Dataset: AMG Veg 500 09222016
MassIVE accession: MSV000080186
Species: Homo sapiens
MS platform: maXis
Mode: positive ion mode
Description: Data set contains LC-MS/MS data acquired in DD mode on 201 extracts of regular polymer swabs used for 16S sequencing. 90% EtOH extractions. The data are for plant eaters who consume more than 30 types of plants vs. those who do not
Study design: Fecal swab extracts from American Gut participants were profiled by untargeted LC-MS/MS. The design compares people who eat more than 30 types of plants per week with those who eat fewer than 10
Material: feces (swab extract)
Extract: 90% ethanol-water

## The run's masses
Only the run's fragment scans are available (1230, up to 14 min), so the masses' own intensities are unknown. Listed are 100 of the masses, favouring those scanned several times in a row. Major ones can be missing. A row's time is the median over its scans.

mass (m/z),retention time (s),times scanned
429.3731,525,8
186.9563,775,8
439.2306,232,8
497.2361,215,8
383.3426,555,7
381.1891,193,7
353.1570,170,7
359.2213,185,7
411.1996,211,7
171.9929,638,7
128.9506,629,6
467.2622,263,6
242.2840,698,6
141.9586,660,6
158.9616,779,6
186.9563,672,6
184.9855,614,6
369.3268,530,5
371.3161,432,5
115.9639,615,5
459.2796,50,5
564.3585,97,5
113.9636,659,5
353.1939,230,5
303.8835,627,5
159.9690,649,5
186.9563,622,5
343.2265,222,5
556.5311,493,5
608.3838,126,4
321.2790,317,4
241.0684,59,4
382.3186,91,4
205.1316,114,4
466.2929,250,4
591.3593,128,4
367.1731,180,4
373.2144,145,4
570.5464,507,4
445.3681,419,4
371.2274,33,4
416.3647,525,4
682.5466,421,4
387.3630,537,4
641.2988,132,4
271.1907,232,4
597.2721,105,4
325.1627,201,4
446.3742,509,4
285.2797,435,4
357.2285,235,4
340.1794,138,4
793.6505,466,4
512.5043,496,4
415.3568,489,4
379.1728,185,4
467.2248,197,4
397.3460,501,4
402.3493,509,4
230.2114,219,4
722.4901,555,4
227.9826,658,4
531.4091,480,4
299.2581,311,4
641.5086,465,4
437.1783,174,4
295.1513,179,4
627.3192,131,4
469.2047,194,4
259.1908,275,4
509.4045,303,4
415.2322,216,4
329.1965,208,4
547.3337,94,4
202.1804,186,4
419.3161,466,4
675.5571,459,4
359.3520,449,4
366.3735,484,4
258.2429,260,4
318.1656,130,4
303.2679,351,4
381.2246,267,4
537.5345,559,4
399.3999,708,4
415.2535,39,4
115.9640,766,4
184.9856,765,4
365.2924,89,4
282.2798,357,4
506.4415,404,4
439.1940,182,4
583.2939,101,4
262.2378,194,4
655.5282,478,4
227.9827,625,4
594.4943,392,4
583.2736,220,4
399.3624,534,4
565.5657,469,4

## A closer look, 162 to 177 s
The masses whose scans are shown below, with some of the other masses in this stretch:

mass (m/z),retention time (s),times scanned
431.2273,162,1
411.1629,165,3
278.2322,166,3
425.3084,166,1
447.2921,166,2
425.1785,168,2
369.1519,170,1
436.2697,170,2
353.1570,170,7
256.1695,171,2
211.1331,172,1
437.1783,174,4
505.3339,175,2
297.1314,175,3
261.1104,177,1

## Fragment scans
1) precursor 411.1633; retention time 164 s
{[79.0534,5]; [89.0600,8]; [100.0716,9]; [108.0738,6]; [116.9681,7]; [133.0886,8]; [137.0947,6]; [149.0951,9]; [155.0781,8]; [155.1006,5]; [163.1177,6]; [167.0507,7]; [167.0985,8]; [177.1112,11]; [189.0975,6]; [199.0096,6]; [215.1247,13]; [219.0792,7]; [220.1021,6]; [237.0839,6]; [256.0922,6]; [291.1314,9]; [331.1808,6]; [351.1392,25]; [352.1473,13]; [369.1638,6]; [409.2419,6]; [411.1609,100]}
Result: Fragments with one fitting formula: 89.0600 C4H9O2+, 79.0534 C6H7+. Possible markers: 89.0600 (polyethylene glycol unit).

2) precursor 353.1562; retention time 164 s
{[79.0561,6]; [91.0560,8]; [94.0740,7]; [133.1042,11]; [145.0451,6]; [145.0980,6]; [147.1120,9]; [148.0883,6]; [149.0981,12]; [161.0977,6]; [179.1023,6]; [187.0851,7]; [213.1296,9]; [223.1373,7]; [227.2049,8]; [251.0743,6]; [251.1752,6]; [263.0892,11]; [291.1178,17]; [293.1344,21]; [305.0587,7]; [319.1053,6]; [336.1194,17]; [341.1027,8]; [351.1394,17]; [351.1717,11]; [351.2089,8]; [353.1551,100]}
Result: Best ion formula, uncertain: C16H26NaO7+. A better scan would help confirm this.

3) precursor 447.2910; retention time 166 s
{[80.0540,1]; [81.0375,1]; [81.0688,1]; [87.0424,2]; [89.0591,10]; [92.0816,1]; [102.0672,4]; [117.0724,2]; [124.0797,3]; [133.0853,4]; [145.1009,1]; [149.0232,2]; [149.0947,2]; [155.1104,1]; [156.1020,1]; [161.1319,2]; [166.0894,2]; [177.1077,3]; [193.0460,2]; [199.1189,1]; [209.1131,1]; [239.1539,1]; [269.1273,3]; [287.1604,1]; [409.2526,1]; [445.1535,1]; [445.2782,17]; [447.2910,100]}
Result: Fragments with one fitting formula: 161.1319 C12H17+, 145.1009 C11H13+, 89.0591 C4H9O2+. Possible markers: 89.0591 (polyethylene glycol unit).

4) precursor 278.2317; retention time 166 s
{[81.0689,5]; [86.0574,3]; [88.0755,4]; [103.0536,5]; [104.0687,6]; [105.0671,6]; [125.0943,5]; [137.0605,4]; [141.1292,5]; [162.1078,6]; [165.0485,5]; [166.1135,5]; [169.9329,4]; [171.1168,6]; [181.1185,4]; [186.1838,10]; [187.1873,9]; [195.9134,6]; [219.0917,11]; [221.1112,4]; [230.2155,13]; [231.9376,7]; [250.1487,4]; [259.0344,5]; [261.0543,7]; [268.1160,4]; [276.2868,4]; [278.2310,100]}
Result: Ion formula C14H32NO4+; adduct and structure open. A better scan would help confirm this.

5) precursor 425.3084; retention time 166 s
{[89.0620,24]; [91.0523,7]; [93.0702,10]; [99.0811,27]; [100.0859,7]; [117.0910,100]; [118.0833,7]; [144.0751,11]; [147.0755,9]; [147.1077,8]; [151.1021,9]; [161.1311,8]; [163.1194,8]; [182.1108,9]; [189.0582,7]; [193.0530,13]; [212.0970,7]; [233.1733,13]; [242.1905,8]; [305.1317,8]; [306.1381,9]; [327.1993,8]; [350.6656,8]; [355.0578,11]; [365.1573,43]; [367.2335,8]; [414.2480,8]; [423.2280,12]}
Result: [M+H]+ of C21H44O8; best candidate, uncertain: PPG (7), CC(O)COC(C)COC(C)COC(C)COC(C)COC(C)COC(C)CO. A better scan would help confirm this.
Structure candidates for C21H44O8 [M+H]+, most likely first:
  PPG (7), CC(O)COC(C)COC(C)COC(C)COC(C)COC(C)COC(C)CO (51%)
  CC(O)COCC(C)OCC(C)OCC(C)OCC(C)OCC(C)OCC(C)O (3%)
  none of these (46%)
Annotated peaks:
  93.0702 = C7H9+
  99.0811 = C6H11O+
  117.0910 = C6H13O2+
  367.2335 = C17H35O8+

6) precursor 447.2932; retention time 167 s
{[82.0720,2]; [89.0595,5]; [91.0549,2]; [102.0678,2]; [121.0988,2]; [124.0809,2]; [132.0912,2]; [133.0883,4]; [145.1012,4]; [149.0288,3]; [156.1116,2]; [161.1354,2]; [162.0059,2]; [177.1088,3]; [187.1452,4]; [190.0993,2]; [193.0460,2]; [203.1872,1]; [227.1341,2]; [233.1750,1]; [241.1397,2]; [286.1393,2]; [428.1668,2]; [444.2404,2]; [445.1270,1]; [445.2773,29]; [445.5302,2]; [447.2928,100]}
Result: Appears at about the same time as scan 5, and together they fit one molecule, C21H44O8, as [M+H]+ there and [M+Na]+ here. That would make the ion C21H44NaO8+.

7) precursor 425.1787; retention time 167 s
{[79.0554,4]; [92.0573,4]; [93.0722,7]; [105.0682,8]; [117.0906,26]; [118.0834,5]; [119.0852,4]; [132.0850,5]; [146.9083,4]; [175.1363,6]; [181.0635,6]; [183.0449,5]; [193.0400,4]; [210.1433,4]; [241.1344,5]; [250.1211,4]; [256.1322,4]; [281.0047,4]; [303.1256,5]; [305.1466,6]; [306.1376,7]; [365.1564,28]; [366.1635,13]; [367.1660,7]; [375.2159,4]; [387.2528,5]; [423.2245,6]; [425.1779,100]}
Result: Losses from the precursor: C2H4O2 to 365.1564. Fragments with one fitting formula: 119.0852 C9H11+.

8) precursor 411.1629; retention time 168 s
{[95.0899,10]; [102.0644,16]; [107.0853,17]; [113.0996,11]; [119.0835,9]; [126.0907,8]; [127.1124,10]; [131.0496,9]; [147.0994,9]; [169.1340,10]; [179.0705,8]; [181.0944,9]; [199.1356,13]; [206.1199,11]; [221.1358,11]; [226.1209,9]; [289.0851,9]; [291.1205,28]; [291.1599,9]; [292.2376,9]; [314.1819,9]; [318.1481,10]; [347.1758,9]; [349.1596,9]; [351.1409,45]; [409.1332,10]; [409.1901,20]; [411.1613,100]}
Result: Losses from the precursor: C2H4O2 to 351.1409. Fragments with one fitting formula: 169.1340 C9H17N2O+, 127.1124 C8H15O+, 107.0853 C8H11+.

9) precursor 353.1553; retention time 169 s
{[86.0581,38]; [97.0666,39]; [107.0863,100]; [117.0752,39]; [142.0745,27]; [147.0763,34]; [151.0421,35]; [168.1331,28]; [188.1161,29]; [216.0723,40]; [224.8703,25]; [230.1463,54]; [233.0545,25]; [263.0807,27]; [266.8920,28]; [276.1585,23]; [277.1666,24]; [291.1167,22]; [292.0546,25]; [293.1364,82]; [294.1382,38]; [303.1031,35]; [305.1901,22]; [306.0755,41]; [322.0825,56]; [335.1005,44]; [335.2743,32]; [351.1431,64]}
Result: Fragments with one fitting formula: 147.0763 C5H11N2O3+, 107.0863 C8H11+.

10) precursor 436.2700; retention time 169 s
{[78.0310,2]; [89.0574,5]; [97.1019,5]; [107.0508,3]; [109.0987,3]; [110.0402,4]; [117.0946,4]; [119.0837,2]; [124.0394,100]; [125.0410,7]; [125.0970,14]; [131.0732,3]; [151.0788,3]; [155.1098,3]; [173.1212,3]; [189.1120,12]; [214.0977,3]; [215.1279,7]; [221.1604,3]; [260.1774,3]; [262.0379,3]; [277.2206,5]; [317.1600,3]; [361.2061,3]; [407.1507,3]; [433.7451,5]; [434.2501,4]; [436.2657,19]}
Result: Best ion formula, uncertain: C24H38NO6+.
Annotated peaks:
  97.1019 = C7H13+
  124.0394 = C6H6NO2+
  125.0970 = C8H13O+
  189.1120 = C9H17O4+
  215.1279 = C11H19O4+
  436.2657 = C24H38NO6+ (precursor)

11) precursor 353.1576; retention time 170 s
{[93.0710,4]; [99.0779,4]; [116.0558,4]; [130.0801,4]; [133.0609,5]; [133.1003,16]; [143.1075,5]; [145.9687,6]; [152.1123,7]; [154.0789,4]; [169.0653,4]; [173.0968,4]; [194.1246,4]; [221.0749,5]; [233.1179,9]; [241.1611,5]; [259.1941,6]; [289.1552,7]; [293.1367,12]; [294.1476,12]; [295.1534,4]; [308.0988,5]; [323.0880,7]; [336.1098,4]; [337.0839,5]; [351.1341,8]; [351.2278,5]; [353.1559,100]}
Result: Best ion formula, uncertain: C16H26NaO7+. A better scan would help confirm this.

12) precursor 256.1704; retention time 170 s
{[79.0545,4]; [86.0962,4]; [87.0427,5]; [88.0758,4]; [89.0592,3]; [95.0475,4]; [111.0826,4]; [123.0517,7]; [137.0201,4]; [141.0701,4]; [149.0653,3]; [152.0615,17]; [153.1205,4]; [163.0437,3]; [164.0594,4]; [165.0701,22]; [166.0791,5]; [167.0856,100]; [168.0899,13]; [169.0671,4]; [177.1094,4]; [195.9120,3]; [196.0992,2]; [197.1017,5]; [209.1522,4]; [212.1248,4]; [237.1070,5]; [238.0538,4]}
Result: Best ion formula, uncertain: C17H22NO+. Class: Benzene and substituted derivatives. A better scan would help confirm this.
Annotated peaks:
  79.0545 = C6H7+
  86.0962 = C5H12N+
  152.0615 = C12H8+•
  167.0856 = C13H11+

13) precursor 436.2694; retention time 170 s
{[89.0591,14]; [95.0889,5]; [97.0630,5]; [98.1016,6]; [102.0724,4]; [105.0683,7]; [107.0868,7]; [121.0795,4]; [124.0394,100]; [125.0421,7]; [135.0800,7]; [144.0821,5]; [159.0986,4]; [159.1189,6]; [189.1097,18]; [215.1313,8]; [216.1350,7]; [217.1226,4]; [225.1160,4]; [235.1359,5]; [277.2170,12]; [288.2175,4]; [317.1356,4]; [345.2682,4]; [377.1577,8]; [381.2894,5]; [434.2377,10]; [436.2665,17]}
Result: Best ion formula, uncertain: C24H38NO6+.
Annotated peaks:
  124.0394 = C6H6NO2+
  135.0800 = C9H11O+
  277.2170 = C18H29O2+
  436.2665 = C24H38NO6+ (precursor)

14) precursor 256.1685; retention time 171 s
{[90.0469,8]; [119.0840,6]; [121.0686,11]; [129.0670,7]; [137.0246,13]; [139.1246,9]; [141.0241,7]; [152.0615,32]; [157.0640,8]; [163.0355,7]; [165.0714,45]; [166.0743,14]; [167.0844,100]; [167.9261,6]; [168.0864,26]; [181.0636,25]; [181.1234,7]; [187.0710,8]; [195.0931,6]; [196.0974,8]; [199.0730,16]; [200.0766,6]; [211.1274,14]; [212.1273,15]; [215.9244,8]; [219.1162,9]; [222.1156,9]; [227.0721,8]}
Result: Best ion formula, uncertain: C17H22NO+.

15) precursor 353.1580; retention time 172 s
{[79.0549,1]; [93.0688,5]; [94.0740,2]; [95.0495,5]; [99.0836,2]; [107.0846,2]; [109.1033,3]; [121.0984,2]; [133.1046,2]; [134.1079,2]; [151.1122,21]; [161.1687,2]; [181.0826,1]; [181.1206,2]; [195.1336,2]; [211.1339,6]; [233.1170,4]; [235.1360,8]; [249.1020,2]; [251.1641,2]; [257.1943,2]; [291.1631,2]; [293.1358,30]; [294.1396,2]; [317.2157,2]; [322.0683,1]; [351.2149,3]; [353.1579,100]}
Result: Best ion formula, uncertain: C16H26NaO7+.
Annotated peaks:
  79.0549 = C6H7+
  95.0495 = C6H7O+
  107.0846 = C8H11+
  151.1122 = C10H15O+
  181.0826 = C8H14NaO3+
  181.1206 = C9H18NaO2+
  211.1339 = C12H19O3+
  233.1170 = C14H17O3+
  251.1641 = C15H23O3+
  293.1358 = C14H22NaO5+
  353.1579 = C16H26NaO7+ (precursor)

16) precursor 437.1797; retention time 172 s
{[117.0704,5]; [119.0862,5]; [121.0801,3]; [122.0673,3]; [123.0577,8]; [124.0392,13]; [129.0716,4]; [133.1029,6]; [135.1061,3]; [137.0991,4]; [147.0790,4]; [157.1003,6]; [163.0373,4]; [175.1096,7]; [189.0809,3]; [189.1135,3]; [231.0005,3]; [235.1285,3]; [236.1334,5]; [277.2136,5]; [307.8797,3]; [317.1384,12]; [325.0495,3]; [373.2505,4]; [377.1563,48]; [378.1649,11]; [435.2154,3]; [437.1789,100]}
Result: Ion C20H30NaO9+, likely [M+Na]+ of C20H30O9; structure open. A better scan would help confirm this.
Structure candidates for C20H30O9 [M+Na]+, most likely first:
  C=C(CCOC(C)=O)CC1CC(OC(C)=O)C(OC(C)=O)C(CCOC(C)=O)O1 (10%)
  CC(=O)OC(C)CC(CC(CC1CC2CC(CC(=O)O2)O1)OC(C)=O)OC(C)=O (in silico) (8%)
  CC(=O)OC(C)CC(CC(CC1CC(OC(C)=O)C=CO1)OC(C)=O)OC(C)=O (in silico) (5%)
  C=CC(CC(COC(C)=O)OC(C)=O)OC(C=C)CC(COC(C)=O)OC(C)=O (3%)
  none of these (74%)
Annotated peaks:
  117.0704 = C9H9+
  119.0862 = C9H11+
  147.0790 = C8H12NaO+
  157.1003 = C12H13+
  163.0373 = C7H8NaO3+
  175.1096 = C10H16NaO+
  317.1384 = C18H21O5+
  377.1563 = C18H26NaO7+
  378.1649 = C18H27NaO7+•
  437.1789 = C20H30NaO9+ (precursor)

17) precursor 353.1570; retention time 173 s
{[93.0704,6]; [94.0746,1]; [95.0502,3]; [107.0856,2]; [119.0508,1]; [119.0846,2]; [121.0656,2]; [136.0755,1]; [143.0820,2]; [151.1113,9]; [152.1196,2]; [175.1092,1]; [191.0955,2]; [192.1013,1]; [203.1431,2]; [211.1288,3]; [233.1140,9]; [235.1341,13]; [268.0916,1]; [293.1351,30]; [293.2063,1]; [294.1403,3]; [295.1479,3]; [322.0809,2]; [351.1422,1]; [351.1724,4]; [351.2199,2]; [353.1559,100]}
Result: Best ion formula, uncertain: C16H26NaO7+.
Annotated peaks:
  93.0704 = C7H9+
  107.0856 = C8H11+
  119.0846 = C9H11+
  121.0656 = C8H9O+
  151.1113 = C10H15O+
  175.1092 = C10H16NaO+
  203.1431 = C14H19O+
  233.1140 = C12H18NaO3+
  235.1341 = C14H19O3+
  293.1351 = C14H22NaO5+
  353.1559 = C16H26NaO7+ (precursor)

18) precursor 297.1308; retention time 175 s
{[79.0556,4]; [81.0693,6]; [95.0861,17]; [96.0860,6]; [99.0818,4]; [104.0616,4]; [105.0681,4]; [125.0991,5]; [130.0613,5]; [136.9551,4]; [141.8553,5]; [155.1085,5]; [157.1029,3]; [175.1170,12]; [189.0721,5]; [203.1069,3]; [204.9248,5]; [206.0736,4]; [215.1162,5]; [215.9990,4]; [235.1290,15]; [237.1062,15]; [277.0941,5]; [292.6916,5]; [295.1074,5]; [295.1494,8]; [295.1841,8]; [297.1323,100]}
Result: Best ion formula, uncertain: C13H22NaO6+.

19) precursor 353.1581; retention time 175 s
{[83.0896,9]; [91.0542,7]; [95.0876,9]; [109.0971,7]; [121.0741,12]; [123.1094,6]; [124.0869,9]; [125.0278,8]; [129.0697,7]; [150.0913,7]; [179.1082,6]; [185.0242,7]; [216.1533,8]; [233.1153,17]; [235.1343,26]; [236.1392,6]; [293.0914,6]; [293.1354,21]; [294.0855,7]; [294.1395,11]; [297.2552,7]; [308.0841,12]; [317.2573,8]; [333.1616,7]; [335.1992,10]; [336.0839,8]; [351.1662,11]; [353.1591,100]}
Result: Ion formula C16H26NaO7+; adduct and structure open. A better scan would help confirm this.

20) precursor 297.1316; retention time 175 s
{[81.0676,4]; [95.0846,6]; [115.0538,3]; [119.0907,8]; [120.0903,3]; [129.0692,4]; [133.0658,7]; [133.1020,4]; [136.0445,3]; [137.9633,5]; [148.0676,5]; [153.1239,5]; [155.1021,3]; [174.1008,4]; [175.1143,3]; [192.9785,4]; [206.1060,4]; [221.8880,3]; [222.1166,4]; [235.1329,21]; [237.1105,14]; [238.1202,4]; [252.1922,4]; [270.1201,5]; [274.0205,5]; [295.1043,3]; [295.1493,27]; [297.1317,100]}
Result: Ion formula C13H22NaO6+; adduct and structure open. A better scan would help confirm this.

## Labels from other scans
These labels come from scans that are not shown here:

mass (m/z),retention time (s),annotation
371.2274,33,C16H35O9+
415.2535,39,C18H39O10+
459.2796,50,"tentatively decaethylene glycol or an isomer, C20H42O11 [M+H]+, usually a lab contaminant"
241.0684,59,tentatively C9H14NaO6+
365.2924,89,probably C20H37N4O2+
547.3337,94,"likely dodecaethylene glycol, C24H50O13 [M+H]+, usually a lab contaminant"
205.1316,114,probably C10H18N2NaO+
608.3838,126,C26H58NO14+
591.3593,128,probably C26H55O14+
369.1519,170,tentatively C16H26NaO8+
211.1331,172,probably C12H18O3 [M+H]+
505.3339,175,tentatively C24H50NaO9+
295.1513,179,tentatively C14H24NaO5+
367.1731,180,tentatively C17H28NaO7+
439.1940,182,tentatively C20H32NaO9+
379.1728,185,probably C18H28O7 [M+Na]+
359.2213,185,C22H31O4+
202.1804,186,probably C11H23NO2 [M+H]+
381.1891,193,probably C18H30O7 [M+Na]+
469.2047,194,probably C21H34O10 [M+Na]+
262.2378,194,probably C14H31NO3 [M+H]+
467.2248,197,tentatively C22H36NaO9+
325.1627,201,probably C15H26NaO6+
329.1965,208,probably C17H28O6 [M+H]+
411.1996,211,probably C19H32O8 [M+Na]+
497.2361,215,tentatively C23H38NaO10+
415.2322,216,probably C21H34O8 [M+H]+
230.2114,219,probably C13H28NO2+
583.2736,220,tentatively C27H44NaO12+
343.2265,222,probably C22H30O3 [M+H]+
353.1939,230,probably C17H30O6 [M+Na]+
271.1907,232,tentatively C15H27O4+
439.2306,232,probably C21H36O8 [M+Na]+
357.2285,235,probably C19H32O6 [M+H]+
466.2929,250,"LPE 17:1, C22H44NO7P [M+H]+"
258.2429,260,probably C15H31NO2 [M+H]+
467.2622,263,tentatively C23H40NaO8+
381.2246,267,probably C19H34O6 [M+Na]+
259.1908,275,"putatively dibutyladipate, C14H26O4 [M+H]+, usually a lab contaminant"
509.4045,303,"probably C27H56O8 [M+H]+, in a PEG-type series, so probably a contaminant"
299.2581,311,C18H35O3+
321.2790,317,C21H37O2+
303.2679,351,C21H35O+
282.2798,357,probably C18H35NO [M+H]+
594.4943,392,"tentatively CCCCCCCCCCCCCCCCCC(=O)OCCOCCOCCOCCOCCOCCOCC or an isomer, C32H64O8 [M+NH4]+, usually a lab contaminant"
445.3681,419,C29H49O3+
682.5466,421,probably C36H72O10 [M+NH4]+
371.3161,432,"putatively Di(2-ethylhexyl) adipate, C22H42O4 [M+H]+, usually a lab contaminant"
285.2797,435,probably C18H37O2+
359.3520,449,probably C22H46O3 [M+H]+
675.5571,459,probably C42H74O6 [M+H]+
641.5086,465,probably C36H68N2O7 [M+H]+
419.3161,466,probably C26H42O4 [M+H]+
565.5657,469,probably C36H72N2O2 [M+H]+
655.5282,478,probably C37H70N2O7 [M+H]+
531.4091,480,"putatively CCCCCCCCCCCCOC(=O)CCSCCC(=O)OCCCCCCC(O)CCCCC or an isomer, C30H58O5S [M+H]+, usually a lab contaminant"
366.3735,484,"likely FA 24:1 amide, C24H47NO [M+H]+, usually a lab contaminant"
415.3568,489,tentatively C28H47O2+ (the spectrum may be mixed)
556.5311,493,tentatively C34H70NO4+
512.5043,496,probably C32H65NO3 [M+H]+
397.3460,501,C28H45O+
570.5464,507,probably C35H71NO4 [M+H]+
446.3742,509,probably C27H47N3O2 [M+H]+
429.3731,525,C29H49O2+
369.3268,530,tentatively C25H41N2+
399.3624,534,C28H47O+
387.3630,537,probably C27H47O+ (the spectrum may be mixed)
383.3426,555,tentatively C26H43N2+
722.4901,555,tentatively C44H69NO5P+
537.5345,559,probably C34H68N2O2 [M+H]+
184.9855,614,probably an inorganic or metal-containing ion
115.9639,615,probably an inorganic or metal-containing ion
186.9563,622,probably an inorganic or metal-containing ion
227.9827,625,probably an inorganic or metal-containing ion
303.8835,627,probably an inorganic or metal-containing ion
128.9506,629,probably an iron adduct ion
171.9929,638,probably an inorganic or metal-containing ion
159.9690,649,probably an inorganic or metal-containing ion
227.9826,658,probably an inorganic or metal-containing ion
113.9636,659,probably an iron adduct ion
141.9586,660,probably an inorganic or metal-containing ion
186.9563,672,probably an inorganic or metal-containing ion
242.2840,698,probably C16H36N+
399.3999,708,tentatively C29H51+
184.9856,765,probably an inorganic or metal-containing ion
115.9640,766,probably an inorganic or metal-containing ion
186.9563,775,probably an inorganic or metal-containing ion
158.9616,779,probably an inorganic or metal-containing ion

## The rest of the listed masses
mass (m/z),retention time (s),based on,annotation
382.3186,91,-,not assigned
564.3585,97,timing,"probably [M+NH4]+ of the molecule that gives 547.3337 (likely dodecaethylene glycol), usually a lab contaminant"
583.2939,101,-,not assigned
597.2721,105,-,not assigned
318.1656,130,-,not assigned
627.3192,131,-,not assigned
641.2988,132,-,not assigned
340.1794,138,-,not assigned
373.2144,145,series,"likely an ethoxylated polymer, one of a series with steps of C2H4O"
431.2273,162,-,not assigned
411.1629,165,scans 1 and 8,not assigned
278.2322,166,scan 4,probably C14H32NO4+
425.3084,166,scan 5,"tentatively PPG (7), C21H44O8 [M+H]+, usually a lab contaminant"
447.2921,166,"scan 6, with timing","probably [M+Na]+ of the molecule that gives 425.3084 (tentatively PPG (7)), usually a lab contaminant"
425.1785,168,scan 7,not assigned
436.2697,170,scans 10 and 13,tentatively C24H38NO6+
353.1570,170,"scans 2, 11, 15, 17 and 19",tentatively C16H26NaO7+
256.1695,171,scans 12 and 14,tentatively C17H22NO+
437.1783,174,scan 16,probably C20H30O9 [M+Na]+
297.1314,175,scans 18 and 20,tentatively C13H22NaO6+
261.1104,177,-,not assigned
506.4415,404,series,"likely an ethoxylated polymer, one of a series with steps of C2H4O"
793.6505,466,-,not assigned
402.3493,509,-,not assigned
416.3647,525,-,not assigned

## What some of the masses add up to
- At 94 s, 2 masses probably come from one molecule, likely dodecaethylene glycol (C24H50O13), usually a lab contaminant: 547.3337 [M+H]+ and 564.3585 [M+NH4]+.
- At 166 s, 2 masses probably come from one molecule, tentatively PPG (7) (C21H44O8), usually a lab contaminant: 425.3084 [M+H]+ and 447.2921 [M+Na]+.